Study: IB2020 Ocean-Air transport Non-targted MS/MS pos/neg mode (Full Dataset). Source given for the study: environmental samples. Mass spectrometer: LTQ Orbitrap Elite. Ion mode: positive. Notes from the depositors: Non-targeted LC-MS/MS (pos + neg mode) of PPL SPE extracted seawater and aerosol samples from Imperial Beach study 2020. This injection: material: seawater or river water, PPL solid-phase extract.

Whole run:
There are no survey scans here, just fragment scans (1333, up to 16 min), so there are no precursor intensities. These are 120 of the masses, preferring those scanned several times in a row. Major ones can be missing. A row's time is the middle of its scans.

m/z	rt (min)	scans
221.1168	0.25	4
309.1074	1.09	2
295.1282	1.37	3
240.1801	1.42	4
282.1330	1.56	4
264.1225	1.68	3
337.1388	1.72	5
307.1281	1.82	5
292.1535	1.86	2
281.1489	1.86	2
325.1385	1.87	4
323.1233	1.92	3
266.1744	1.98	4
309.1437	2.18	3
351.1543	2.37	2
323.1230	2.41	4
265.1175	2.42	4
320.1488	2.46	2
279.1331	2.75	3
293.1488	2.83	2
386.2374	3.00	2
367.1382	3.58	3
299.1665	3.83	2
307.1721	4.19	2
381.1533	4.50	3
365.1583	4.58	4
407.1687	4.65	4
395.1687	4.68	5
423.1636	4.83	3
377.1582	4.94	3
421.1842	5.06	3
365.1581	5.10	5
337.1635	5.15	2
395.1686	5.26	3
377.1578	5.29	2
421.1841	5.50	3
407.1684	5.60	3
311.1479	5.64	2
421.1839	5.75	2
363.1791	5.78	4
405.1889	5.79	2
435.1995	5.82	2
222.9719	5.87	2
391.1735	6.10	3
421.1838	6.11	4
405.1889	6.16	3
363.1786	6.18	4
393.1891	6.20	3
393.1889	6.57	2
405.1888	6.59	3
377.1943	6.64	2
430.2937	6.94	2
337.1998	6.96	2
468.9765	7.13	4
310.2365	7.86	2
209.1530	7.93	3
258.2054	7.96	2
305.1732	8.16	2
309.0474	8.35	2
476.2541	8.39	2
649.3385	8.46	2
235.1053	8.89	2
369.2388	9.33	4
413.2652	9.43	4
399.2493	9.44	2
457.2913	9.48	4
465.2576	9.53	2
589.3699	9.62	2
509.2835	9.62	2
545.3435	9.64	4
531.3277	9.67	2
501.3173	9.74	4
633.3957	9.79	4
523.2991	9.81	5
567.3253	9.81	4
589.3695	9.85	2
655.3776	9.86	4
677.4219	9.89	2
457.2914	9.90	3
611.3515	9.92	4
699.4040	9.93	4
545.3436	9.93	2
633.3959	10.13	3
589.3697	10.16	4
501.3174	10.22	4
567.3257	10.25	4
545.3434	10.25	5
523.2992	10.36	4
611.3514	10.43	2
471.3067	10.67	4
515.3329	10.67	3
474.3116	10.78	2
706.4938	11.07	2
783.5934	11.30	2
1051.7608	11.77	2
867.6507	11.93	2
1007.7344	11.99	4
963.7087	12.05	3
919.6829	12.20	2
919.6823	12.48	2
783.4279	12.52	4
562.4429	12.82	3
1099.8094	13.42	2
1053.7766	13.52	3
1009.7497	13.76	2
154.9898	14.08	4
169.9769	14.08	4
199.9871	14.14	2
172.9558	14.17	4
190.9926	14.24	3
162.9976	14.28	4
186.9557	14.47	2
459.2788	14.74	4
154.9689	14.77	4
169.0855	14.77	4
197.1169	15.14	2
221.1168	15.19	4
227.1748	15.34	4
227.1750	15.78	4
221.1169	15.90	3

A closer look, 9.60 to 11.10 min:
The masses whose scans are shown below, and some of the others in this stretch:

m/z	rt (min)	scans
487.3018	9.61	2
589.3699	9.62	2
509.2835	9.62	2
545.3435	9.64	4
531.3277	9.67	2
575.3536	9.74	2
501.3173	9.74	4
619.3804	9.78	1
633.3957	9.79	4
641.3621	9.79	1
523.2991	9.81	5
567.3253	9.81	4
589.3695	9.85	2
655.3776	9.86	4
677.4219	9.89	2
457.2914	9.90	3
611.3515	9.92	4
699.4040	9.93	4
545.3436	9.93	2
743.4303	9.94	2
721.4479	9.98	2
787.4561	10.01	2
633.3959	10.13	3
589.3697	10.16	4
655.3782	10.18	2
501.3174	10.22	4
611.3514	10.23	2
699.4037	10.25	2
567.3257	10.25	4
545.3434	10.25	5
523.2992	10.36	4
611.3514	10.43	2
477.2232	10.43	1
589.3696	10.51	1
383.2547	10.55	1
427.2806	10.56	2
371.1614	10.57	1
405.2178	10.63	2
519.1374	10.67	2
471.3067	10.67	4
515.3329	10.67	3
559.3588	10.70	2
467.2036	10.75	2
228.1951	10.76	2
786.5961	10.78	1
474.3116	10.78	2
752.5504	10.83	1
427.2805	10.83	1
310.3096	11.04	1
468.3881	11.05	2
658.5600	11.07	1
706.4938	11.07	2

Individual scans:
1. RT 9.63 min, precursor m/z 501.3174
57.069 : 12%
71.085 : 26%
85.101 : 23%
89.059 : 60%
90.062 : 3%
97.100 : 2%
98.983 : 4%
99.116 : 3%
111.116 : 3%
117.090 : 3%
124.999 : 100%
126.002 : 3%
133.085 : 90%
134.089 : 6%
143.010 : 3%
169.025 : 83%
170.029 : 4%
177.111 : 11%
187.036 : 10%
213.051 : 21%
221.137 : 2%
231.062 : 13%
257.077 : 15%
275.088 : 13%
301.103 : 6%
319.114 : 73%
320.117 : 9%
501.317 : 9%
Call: [M+H]+ of C23H49O9P; a weak lead is CCCCCCCCCCCCCOCCOCCOCCOCCOCCOP(=O)(O)O or something close to it. (p = 0.51). Likely class: Organic phosphoric acids and derivatives.
Candidates for C23H49O9P [M+H]+, with the chance of each: 21% CCCCCCCCCCCCCOCCOCCOCCOCCOCCOP(=O)(O)O; 79% none of these
Peaks: 57.069 = C4H9+; 71.085 = C5H11+; 85.101 = C6H13+; 89.059 = C4H9O2+; 98.983 = H4O4P+; 124.999 = C2H6O4P+; 133.085 = C6H13O3+; 169.025 = C4H10O5P+; 177.111 = C8H17O4+; 187.036 = C4H12O6P+; 213.051 = C6H14O6P+; 231.062 = C6H16O7P+; 257.077 = C8H18O7P+; 275.088 = C8H20O8P+; 301.103 = C10H22O8P+; 319.114 = C10H24O9P+; 501.317 = C23H50O9P+ (precursor)

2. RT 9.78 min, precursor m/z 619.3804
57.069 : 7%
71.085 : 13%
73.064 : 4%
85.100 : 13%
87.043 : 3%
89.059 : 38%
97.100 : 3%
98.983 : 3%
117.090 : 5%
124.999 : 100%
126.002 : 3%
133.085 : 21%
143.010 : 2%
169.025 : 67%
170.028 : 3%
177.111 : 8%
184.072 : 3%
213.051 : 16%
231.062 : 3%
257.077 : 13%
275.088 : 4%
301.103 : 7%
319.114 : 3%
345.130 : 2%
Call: [M+H]+ of C28H59O12P; a weak lead is CCCCCCCCCCCCOCCOCCOCCOCCOCCOCCOCCOCCOP(=O)(O)O or something close to it. (p = 0.52). Likely class: Organic phosphoric acids and derivatives.
Peaks: 57.069 = C4H9+; 71.085 = C5H11+; 85.100 = C6H13+; 89.059 = C4H9O2+; 117.090 = C6H13O2+; 124.999 = C2H6O4P+; 133.085 = C6H13O3+; 169.025 = C4H10O5P+; 177.111 = C8H17O4+; 213.051 = C6H14O6P+; 257.077 = C8H18O7P+; 301.103 = C10H22O8P+

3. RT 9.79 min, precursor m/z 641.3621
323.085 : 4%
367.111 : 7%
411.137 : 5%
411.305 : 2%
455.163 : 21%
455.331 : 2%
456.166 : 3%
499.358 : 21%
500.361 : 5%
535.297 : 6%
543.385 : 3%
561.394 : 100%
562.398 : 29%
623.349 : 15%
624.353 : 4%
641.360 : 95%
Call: Appears at about the same time as scan 2, and together they fit one molecule, C28H59O12P, as [M+H]+ there and [M+Na]+ here. That would make the ion C28H59NaO12P+.
Peaks: 367.111 = C12H25NaO9P+; 411.137 = C14H29NaO10P+; 455.163 = C16H33NaO11P+; 499.358 = C26H52NaO7+; 535.297 = C24H49NaO9P+; 561.394 = C28H58NaO9+ (loss of HPO3); 623.349 = C28H57NaO11P+ (loss of H2O); 641.360 = C28H59NaO12P+ (precursor)

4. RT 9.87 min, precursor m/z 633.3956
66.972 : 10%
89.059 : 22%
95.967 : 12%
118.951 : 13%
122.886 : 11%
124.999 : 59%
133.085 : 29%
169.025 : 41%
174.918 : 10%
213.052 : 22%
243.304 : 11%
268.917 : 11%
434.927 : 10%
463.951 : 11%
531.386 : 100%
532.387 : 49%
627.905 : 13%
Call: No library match. No confident formula. By mass alone: 133.085 C6H13O3+, 89.059 C4H9O2+. Possible markers: 133.085 (polyethylene glycol unit), 89.059 (polyethylene glycol unit).

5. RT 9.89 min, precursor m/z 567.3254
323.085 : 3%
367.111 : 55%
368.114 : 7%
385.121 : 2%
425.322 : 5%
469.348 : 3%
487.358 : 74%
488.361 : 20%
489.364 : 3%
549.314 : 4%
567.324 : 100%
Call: Best ion formula, uncertain: C25H53NaO10P+. (p = 0.68).
Candidates for C25H53O10P [M+Na]+, with the chance of each: 33% CCCCCCCCCCCCCOCCOCCOCCOCCOCCOCCOP(=O)(O)O; 5% CC(C)CCCCCCCCCCOCCOCCOCCOCCOCCOCCOP(=O)(O)O; 62% none of these
Peaks: 323.085 = C10H21NaO8P+; 367.111 = C12H25NaO9P+; 425.322 = C23H46NaO5+; 487.358 = C25H52NaO7+ (loss of HPO3); 549.314 = C25H51NaO9P+ (loss of H2O); 567.324 = C25H53NaO10P+ (precursor)

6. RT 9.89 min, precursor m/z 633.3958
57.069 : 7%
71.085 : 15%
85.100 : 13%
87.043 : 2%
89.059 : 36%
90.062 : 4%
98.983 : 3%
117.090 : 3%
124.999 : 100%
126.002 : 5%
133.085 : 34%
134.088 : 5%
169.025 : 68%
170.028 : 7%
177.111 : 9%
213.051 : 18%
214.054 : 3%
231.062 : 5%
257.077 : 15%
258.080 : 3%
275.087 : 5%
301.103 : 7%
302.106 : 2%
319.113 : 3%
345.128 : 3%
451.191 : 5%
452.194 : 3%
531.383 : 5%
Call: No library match. Formula candidates: C34H58NaO9+, score 0.22. By mass alone: 133.085 C6H13O3+, 89.059 C4H9O2+, 85.100 C6H13+, 71.085 C5H11+, 57.069 C4H9+. Possible markers: 133.085 (polyethylene glycol unit), 89.059 (polyethylene glycol unit).

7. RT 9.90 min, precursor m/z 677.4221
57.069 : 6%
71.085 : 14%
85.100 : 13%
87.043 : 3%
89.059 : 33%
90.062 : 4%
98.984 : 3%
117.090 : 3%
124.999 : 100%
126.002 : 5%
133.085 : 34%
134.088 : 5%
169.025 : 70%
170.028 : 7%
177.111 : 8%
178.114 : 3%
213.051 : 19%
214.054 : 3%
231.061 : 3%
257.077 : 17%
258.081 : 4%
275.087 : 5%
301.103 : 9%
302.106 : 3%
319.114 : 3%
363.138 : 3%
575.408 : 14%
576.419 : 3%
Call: [M+H]+ of C31H65O13P; a weak lead is CCCCCCCCCCCCCOCCOCCOCCOCCOCCOCCOCCOCCOCCOP(=O)(O)O or something close to it. (p = 0.66). Likely class: Organic phosphoric acids and derivatives.
Peaks: 57.069 = C4H9+; 71.085 = C5H11+; 85.100 = C6H13+; 89.059 = C4H9O2+; 124.999 = C2H6O4P+; 133.085 = C6H13O3+; 169.025 = C4H10O5P+; 177.111 = C8H17O4+; 213.051 = C6H14O6P+; 257.077 = C8H18O7P+; 275.087 = C8H20O8P+; 301.103 = C10H22O8P+

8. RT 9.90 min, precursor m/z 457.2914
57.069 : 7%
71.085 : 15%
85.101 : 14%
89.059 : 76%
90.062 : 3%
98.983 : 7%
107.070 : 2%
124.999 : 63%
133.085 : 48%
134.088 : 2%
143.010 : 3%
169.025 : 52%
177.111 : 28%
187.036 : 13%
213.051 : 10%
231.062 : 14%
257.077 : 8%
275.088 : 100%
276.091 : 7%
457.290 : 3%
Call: [M+H]+ of C21H45O8P; a weak lead is CCCCCCCCCCCCCOCCOCCOCCOCCOP(=O)(O)O or something close to it. (p = 0.51). Likely class: Organic phosphoric acids and derivatives.
Candidates for C21H45O8P [M+H]+, with the chance of each: 32% CCCCCCCCCCCCCOCCOCCOCCOCCOP(=O)(O)O; 3% CC(C)CCCCCCCCCCOCCOCCOCCOCCOP(=O)(O)O (in silico); 65% none of these
Peaks: 57.069 = C4H9+; 71.085 = C5H11+; 85.101 = C6H13+; 89.059 = C4H9O2+; 98.983 = H4O4P+; 124.999 = C2H6O4P+; 133.085 = C6H13O3+; 169.025 = C4H10O5P+; 177.111 = C8H17O4+; 187.036 = C4H12O6P+; 213.051 = C6H14O6P+; 231.062 = C6H16O7P+; 257.077 = C8H18O7P+; 275.088 = C8H20O8P+; 457.290 = C21H46O8P+ (precursor)

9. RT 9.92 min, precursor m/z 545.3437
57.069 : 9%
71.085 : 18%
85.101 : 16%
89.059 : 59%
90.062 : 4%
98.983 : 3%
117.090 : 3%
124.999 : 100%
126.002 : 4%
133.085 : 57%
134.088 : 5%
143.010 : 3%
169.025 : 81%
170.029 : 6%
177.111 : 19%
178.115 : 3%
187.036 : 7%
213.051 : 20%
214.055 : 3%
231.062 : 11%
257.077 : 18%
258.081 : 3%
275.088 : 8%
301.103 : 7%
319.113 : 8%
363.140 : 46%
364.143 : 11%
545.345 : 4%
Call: [M+H]+ of C25H53O10P; a weak lead is CCCCCCCCCCCCCOCCOCCOCCOCCOCCOCCOP(=O)(O)O or something close to it. (p = 0.51). Likely class: Organic phosphoric acids and derivatives.
Candidates for C25H53O10P [M+H]+, with the chance of each: 18% CCCCCCCCCCCCCOCCOCCOCCOCCOCCOCCOP(=O)(O)O; 8% CC(C)CCCCCCCCCCOCCOCCOCCOCCOCCOCCOP(=O)(O)O; 74% none of these
Peaks: 57.069 = C4H9+; 71.085 = C5H11+; 85.101 = C6H13+; 89.059 = C4H9O2+; 124.999 = C2H6O4P+; 133.085 = C6H13O3+; 169.025 = C4H10O5P+; 177.111 = C8H17O4+; 187.036 = C4H12O6P+; 213.051 = C6H14O6P+; 231.062 = C6H16O7P+; 257.077 = C8H18O7P+; 275.088 = C8H20O8P+; 301.103 = C10H22O8P+; 319.113 = C10H24O9P+; 363.140 = C12H28O10P+; 545.345 = C25H54O10P+ (precursor)

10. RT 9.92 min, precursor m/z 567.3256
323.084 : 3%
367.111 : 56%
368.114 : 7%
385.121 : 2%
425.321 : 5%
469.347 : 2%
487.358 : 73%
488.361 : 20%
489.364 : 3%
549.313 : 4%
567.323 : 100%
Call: Best ion formula, uncertain: C25H53NaO10P+. (p = 0.68).
Candidates for C25H53O10P [M+Na]+, with the chance of each: 33% CCCCCCCCCCCCCOCCOCCOCCOCCOCCOCCOP(=O)(O)O; 5% CC(C)CCCCCCCCCCOCCOCCOCCOCCOCCOCCOP(=O)(O)O; 62% none of these
Peaks: 367.111 = C12H25NaO9P+; 425.321 = C23H46NaO5+; 487.358 = C25H52NaO7+ (loss of HPO3); 549.313 = C25H51NaO9P+ (loss of H2O); 567.323 = C25H53NaO10P+ (precursor)

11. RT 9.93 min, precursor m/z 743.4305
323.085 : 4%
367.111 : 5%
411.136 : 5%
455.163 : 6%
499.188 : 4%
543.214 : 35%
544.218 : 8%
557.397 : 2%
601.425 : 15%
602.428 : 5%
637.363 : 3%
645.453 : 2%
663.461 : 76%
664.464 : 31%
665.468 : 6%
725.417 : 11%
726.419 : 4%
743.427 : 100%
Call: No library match. No confident formula. Mass differences fit H2O to 725.417, HPO3 to 663.461.

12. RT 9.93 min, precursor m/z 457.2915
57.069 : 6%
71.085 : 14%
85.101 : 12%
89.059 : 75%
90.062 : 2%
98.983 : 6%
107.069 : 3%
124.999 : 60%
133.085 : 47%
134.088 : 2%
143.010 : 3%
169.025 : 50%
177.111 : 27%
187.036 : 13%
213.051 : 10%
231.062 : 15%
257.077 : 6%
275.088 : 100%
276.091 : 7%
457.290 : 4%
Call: [M+H]+ of C21H45O8P; a weak lead is CCCCCCCCCCCCCOCCOCCOCCOCCOP(=O)(O)O or something close to it. (p = 0.51). Likely class: Organic phosphoric acids and derivatives.
Candidates for C21H45O8P [M+H]+, with the chance of each: 32% CCCCCCCCCCCCCOCCOCCOCCOCCOP(=O)(O)O; 3% CC(C)CCCCCCCCCCOCCOCCOCCOCCOP(=O)(O)O (in silico); 65% none of these
Peaks: 57.069 = C4H9+; 71.085 = C5H11+; 85.101 = C6H13+; 89.059 = C4H9O2+; 98.983 = H4O4P+; 124.999 = C2H6O4P+; 133.085 = C6H13O3+; 169.025 = C4H10O5P+; 177.111 = C8H17O4+; 187.036 = C4H12O6P+; 213.051 = C6H14O6P+; 231.062 = C6H16O7P+; 257.077 = C8H18O7P+; 275.088 = C8H20O8P+; 457.290 = C21H46O8P+ (precursor)

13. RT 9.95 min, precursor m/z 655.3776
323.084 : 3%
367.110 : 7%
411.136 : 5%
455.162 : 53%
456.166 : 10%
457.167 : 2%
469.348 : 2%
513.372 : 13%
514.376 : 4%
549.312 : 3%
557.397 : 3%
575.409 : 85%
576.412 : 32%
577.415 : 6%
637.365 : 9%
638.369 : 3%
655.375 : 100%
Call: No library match. No confident formula. Mass differences fit H2O to 637.365, HPO3 to 575.409.

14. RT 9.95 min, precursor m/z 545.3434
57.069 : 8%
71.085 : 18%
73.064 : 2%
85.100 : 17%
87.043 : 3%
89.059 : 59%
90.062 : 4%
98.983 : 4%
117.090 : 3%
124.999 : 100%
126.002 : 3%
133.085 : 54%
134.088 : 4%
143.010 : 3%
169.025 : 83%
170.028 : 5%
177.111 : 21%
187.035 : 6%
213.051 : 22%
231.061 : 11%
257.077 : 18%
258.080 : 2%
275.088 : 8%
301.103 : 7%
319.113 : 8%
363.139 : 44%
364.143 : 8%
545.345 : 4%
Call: [M+H]+ of C25H53O10P; a weak lead is CCCCCCCCCCCCCOCCOCCOCCOCCOCCOCCOP(=O)(O)O or something close to it. (p = 0.51). Likely class: Organic phosphoric acids and derivatives.
Candidates for C25H53O10P [M+H]+, with the chance of each: 18% CCCCCCCCCCCCCOCCOCCOCCOCCOCCOCCOP(=O)(O)O; 8% CC(C)CCCCCCCCCCOCCOCCOCCOCCOCCOCCOP(=O)(O)O; 74% none of these
Peaks: 57.069 = C4H9+; 71.085 = C5H11+; 85.100 = C6H13+; 89.059 = C4H9O2+; 124.999 = C2H6O4P+; 133.085 = C6H13O3+; 169.025 = C4H10O5P+; 177.111 = C8H17O4+; 187.035 = C4H12O6P+; 213.051 = C6H14O6P+; 231.061 = C6H16O7P+; 257.077 = C8H18O7P+; 275.088 = C8H20O8P+; 301.103 = C10H22O8P+; 319.113 = C10H24O9P+; 363.139 = C12H28O10P+; 545.345 = C25H54O10P+ (precursor)

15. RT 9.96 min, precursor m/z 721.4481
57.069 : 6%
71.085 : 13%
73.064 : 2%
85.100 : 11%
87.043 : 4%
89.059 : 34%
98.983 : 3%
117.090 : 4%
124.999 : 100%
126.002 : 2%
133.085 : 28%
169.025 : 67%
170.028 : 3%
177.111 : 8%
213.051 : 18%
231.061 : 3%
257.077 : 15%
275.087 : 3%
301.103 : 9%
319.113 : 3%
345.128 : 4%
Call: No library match. Formula candidates: C33H70O14P+, score 0.27. By mass alone: 133.085 C6H13O3+, 89.059 C4H9O2+, 85.100 C6H13+, 71.085 C5H11+, 57.069 C4H9+. Possible markers: 133.085 (polyethylene glycol unit), 89.059 (polyethylene glycol unit).

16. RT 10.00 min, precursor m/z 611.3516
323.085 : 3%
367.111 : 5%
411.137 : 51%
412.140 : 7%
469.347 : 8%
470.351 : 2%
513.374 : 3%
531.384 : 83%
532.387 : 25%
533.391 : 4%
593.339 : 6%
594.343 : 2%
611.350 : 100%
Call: Best ion formula, uncertain: C27H57NaO11P+. (p = 0.60).
Candidates for C27H57O11P [M+Na]+, with the chance of each: 14% CCCCCCCCCCCCCOCCOCCOCCOCCOCCOCCOCCOP(=O)(O)O (in silico); 86% none of these
Peaks: 367.111 = C12H25NaO9P+; 411.137 = C14H29NaO10P+; 469.347 = C25H50NaO6+; 531.384 = C27H56NaO8+ (loss of HPO3); 593.339 = C27H55NaO10P+ (loss of H2O); 611.350 = C27H57NaO11P+ (precursor)

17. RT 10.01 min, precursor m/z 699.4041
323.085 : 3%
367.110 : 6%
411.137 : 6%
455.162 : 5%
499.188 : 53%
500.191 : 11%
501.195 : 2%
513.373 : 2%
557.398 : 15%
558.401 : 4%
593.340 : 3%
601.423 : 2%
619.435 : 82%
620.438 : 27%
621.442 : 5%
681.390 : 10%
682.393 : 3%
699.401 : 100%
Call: Appears at about the same time as scan 7, and together they fit one molecule, C31H65O13P, as [M+H]+ there and [M+Na]+ here. [M+Na]+ of C31H65O13P; a weak lead is CCCCCCCCCCCCCOCCOCCOCCOCCOCCOCCOCCOCCOCCOP(=O)(O)O or something close to it. (p = 0.55).
Peaks: 367.110 = C12H25NaO9P+; 411.137 = C14H29NaO10P+; 455.162 = C16H33NaO11P+; 499.188 = C18H37NaO12P+; 557.398 = C29H58NaO8+; 619.435 = C31H64NaO10+ (loss of HPO3); 681.390 = C31H63NaO12P+ (loss of H2O); 699.401 = C31H65NaO13P+ (precursor)

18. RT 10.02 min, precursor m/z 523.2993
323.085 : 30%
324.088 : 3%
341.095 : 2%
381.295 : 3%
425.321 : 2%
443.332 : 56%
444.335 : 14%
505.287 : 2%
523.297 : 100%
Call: This mass peaks at the same time as that of scan 1, and the two masses fit one molecule, C23H49O9P, as [M+H]+ there and [M+Na]+ here. So this ion is probably C23H49NaO9P+.
Candidates for C23H49O9P [M+Na]+, with the chance of each: 32% CCCCCCCCCCCCCOCCOCCOCCOCCOCCOP(=O)(O)O; 5% CC(C)CCCCCCCCCCOCCOCCOCCOCCOCCOP(=O)(O)O (in silico); 63% none of these
Peaks: 323.085 = C10H21NaO8P+; 381.295 = C21H42NaO4+; 443.332 = C23H48NaO6+ (loss of HPO3); 523.297 = C23H49NaO9P+ (precursor)

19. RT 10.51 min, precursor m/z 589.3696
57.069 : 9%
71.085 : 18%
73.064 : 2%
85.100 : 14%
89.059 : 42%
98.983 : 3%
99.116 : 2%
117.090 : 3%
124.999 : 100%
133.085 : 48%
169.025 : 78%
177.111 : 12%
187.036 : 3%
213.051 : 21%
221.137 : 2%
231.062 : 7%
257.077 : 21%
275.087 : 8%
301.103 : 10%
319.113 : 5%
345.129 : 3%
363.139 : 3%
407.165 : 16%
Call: Ion C27H58O11P+, likely [M+H]+ of C27H57O11P; structure open. (p = 0.80). Likely class: Organic phosphoric acids and derivatives.
Candidates for C27H57O11P [M+H]+, with the chance of each: 6% CCCCCCCCCCCCCOCCOCCOCCOCCOCCOCCOCCOP(=O)(O)O (in silico); 4% CC(C)CCCCCCCCCCOCCOCCOCCOCCOCCOCCOCCOP(=O)(O)O (in silico); 90% none of these
Peaks: 57.069 = C4H9+; 71.085 = C5H11+; 85.100 = C6H13+; 89.059 = C4H9O2+; 124.999 = C2H6O4P+; 133.085 = C6H13O3+; 169.025 = C4H10O5P+; 177.111 = C8H17O4+; 213.051 = C6H14O6P+; 231.062 = C6H16O7P+; 257.077 = C8H18O7P+; 275.087 = C8H20O8P+; 301.103 = C10H22O8P+; 319.113 = C10H24O9P+; 407.165 = C14H32O11P+

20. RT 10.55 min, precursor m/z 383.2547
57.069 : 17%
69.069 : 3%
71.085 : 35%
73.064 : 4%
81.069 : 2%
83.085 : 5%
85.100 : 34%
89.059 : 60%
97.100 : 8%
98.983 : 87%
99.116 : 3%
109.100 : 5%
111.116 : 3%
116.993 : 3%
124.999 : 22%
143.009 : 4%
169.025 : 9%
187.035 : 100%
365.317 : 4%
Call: Ion C18H40O6P+, likely [M+H]+ of C18H39O6P; structure open. (p = 0.99). Likely class: Organic phosphoric acids and derivatives.
Candidates for C18H39O6P [M+H]+, with the chance of each: 32% 2-(2-tetradecoxyethoxy)ethyl dihydrogen phosphate, CCCCCCCCCCCCCCOCCOCCOP(=O)(O)O; 68% none of these
Peaks: 57.069 = C4H9+; 71.085 = C5H11+; 83.085 = C6H11+; 85.100 = C6H13+; 89.059 = C4H9O2+; 97.100 = C7H13+; 98.983 = H4O4P+; 109.100 = C8H13+; 124.999 = C2H6O4P+; 169.025 = C4H10O5P+; 187.035 = C4H12O6P+

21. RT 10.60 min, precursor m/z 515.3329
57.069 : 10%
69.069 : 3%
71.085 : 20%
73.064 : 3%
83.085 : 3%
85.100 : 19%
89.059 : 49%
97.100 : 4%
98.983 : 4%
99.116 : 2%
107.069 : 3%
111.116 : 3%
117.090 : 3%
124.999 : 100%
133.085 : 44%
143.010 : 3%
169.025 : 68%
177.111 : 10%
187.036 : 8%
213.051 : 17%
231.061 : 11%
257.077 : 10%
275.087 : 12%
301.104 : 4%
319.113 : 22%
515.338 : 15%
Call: Ion C24H52O9P+, likely [M+H]+ of C24H51O9P; structure open. (p = 0.98). Likely class: Organic phosphoric acids and derivatives.
Candidates for C24H51O9P [M+H]+, with the chance of each: 22% CCCCCCCCCCCCCCOCCOCCOCCOCCOCCOP(=O)(O)O (in silico); 78% none of these
Peaks: 57.069 = C4H9+; 71.085 = C5H11+; 85.100 = C6H13+; 89.059 = C4H9O2+; 97.100 = C7H13+; 98.983 = H4O4P+; 124.999 = C2H6O4P+; 133.085 = C6H13O3+; 169.025 = C4H10O5P+; 177.111 = C8H17O4+; 187.036 = C4H12O6P+; 213.051 = C6H14O6P+; 231.061 = C6H16O7P+; 257.077 = C8H18O7P+; 275.087 = C8H20O8P+; 301.104 = C10H22O8P+; 319.113 = C10H24O9P+

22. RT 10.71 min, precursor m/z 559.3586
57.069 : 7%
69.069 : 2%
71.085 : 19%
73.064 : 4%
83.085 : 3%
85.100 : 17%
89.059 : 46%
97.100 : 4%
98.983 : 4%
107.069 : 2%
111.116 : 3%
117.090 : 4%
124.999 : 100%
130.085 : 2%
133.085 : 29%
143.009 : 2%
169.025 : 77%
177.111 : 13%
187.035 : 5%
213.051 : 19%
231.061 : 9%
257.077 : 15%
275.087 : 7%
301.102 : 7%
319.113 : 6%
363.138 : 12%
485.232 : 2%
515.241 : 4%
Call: Ion C26H56O10P+, likely [M+H]+ of C26H55O10P; structure open. (p = 0.98). Likely class: Organic phosphoric acids and derivatives.
Candidates for C26H55O10P [M+H]+, with the chance of each: 49% CCCCCCCCCCCCCCOCCOCCOCCOCCOCCOCCOP(=O)(O)O; 51% none of these
Peaks: 57.069 = C4H9+; 71.085 = C5H11+; 73.064 = C4H9O+; 85.100 = C6H13+; 89.059 = C4H9O2+; 124.999 = C2H6O4P+; 133.085 = C6H13O3+; 169.025 = C4H10O5P+; 177.111 = C8H17O4+; 187.035 = C4H12O6P+; 213.051 = C6H14O6P+; 231.061 = C6H16O7P+; 257.077 = C8H18O7P+; 275.087 = C8H20O8P+; 301.102 = C10H22O8P+; 319.113 = C10H24O9P+; 363.138 = C12H28O10P+

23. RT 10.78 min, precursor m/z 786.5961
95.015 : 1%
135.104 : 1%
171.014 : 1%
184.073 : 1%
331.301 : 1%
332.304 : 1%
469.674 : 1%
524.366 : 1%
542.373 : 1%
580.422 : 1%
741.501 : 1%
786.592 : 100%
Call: Level 3: PC 36:2 | C44H84NO8P | [M+H]+.
Peaks: 135.104 = C9H13N+•; 580.422 = C34H61O5P+•; 786.592 = C44H85NO8P+ (precursor)

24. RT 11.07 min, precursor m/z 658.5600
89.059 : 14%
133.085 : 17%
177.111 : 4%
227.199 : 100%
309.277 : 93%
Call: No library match. No confident formula. By mass alone: 133.085 C6H13O3+, 89.059 C4H9O2+. Possible markers: 133.085 (polyethylene glycol unit).

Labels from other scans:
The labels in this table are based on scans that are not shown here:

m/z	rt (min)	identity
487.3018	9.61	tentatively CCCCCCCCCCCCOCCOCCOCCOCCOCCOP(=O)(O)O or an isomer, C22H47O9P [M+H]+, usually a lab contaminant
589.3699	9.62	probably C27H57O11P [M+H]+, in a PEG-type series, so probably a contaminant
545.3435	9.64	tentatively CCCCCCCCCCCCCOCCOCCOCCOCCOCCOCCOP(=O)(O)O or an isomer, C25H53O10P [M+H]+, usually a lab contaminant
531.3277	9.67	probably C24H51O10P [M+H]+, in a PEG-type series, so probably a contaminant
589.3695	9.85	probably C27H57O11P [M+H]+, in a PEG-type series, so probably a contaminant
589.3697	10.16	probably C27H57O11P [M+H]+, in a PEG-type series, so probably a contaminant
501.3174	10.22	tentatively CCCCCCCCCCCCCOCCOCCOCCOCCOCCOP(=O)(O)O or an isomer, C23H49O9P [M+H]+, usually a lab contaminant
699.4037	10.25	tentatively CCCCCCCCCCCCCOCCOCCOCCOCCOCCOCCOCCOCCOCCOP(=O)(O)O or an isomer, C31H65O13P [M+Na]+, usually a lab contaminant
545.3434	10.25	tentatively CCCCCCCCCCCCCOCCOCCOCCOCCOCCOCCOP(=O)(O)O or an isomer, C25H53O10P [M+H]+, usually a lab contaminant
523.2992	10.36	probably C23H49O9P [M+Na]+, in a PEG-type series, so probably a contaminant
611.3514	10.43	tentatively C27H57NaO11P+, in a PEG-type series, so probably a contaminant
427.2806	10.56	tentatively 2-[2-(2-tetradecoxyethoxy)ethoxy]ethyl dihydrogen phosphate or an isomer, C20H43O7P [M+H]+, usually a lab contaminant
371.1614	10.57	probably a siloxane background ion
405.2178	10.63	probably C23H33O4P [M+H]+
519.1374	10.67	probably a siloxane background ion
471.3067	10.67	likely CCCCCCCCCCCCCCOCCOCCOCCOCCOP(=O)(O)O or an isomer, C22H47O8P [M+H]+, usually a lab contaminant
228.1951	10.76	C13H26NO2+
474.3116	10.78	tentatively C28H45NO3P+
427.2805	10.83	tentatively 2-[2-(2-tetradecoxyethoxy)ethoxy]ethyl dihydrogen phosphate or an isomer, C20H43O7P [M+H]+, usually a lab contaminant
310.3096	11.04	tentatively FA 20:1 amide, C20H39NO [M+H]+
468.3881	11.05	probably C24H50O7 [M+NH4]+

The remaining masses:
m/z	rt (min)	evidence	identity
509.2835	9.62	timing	probably [M+Na]+ of the molecule that gives 487.3018 (tentatively CCCCCCCCCCCCOCCOCCOCCOCCOCCOP(=O)(O)O or an isomer), usually a lab contaminant
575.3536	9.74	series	likely an ethoxylated polymer, in a series with steps of C2H4O
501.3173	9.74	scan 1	tentatively CCCCCCCCCCCCCOCCOCCOCCOCCOCCOP(=O)(O)O or an isomer, C23H49O9P [M+H]+, usually a lab contaminant
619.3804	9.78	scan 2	tentatively CCCCCCCCCCCCOCCOCCOCCOCCOCCOCCOCCOCCOP(=O)(O)O or an isomer, C28H59O12P [M+H]+, usually a lab contaminant
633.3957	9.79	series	likely an ethoxylated polymer, in a series with steps of C2H4O
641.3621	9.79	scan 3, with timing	probably [M+Na]+ of the molecule that gives 619.3804 (C28H59O12P), usually a lab contaminant
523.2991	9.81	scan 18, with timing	probably [M+Na]+ of the molecule that gives 501.3173 (tentatively CCCCCCCCCCCCCOCCOCCOCCOCCOCCOP(=O)(O)O or an isomer), usually a lab contaminant
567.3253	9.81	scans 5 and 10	tentatively C25H53NaO10P+, in a PEG-type series, so probably a contaminant
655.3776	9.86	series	likely an ethoxylated polymer, in a series with steps of C2H4O
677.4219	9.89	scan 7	tentatively CCCCCCCCCCCCCOCCOCCOCCOCCOCCOCCOCCOCCOCCOP(=O)(O)O or an isomer, C31H65O13P [M+H]+, usually a lab contaminant
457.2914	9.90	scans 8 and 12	tentatively CCCCCCCCCCCCCOCCOCCOCCOCCOP(=O)(O)O or an isomer, C21H45O8P [M+H]+, usually a lab contaminant
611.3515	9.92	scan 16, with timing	probably [M+Na]+ of the molecule that gives 589.3695 (C27H57O11P), in a PEG-type series, so probably a contaminant
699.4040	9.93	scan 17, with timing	probably [M+Na]+ of the molecule that gives 677.4219 (C31H65O13P), usually a lab contaminant
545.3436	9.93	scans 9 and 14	tentatively CCCCCCCCCCCCCOCCOCCOCCOCCOCCOCCOP(=O)(O)O or an isomer, C25H53O10P [M+H]+, usually a lab contaminant
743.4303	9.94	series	likely an ethoxylated polymer, in a series with steps of C2H4O
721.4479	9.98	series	likely an ethoxylated polymer, in a series with steps of C2H4O
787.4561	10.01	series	likely an ethoxylated polymer, in a series with steps of C2H4O
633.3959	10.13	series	likely an ethoxylated polymer, in a series with steps of C2H4O
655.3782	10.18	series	likely an ethoxylated polymer, in a series with steps of C2H4O
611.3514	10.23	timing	probably [M+Na]+ of the molecule that gives 589.3697 (C27H57O11P), in a PEG-type series, so probably a contaminant
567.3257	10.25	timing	probably [M+Na]+ of the molecule that gives 545.3434 (tentatively CCCCCCCCCCCCCOCCOCCOCCOCCOCCOCCOP(=O)(O)O or an isomer), usually a lab contaminant
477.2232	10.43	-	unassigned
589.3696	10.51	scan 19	probably C27H57O11P [M+H]+, in a PEG-type series, so probably a contaminant
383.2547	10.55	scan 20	probably C18H39O6P [M+H]+, in a PEG-type series, so probably a contaminant
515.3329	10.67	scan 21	probably C24H51O9P [M+H]+, in a PEG-type series, so probably a contaminant
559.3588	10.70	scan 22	probably C26H55O10P [M+H]+, in a PEG-type series, so probably a contaminant
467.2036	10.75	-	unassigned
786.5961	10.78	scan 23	PC 36:2, C44H84NO8P [M+H]+
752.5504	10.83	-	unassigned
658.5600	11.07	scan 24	unassigned
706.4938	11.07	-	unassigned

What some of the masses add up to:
- At 9.61 min, 2 masses probably come from one molecule, tentatively CCCCCCCCCCCCOCCOCCOCCOCCOCCOP(=O)(O)O or an isomer (C22H47O9P), usually a lab contaminant: 487.3018 [M+H]+ and 509.2835 [M+Na]+.
- At 9.74 min, 2 masses probably come from one molecule, tentatively CCCCCCCCCCCCCOCCOCCOCCOCCOCCOP(=O)(O)O or an isomer (C23H49O9P), usually a lab contaminant: 501.3173 [M+H]+ and 523.2991 [M+Na]+.
- At 9.78 min, 2 masses probably come from one molecule, tentatively CCCCCCCCCCCCOCCOCCOCCOCCOCCOCCOCCOCCOP(=O)(O)O or an isomer (C28H59O12P), usually a lab contaminant: 619.3804 [M+H]+ and 641.3621 [M+Na]+.
- At 9.85 min, 2 masses probably come from one molecule, C27H57O11P, in a PEG-type series, so probably a contaminant: 589.3695 [M+H]+ and 611.3515 [M+Na]+.
- At 9.89 min, 2 masses probably come from one molecule, tentatively CCCCCCCCCCCCCOCCOCCOCCOCCOCCOCCOCCOCCOCCOP(=O)(O)O or an isomer (C31H65O13P), usually a lab contaminant: 677.4219 [M+H]+ and 699.4040 [M+Na]+.
- At 10.16 min, 2 masses probably come from one molecule, C27H57O11P, in a PEG-type series, so probably a contaminant: 589.3697 [M+H]+ and 611.3514 [M+Na]+.
- At 10.25 min, 2 masses probably come from one molecule, tentatively CCCCCCCCCCCCCOCCOCCOCCOCCOCCOCCOP(=O)(O)O or an isomer (C25H53O10P), usually a lab contaminant: 545.3434 [M+H]+ and 567.3257 [M+Na]+.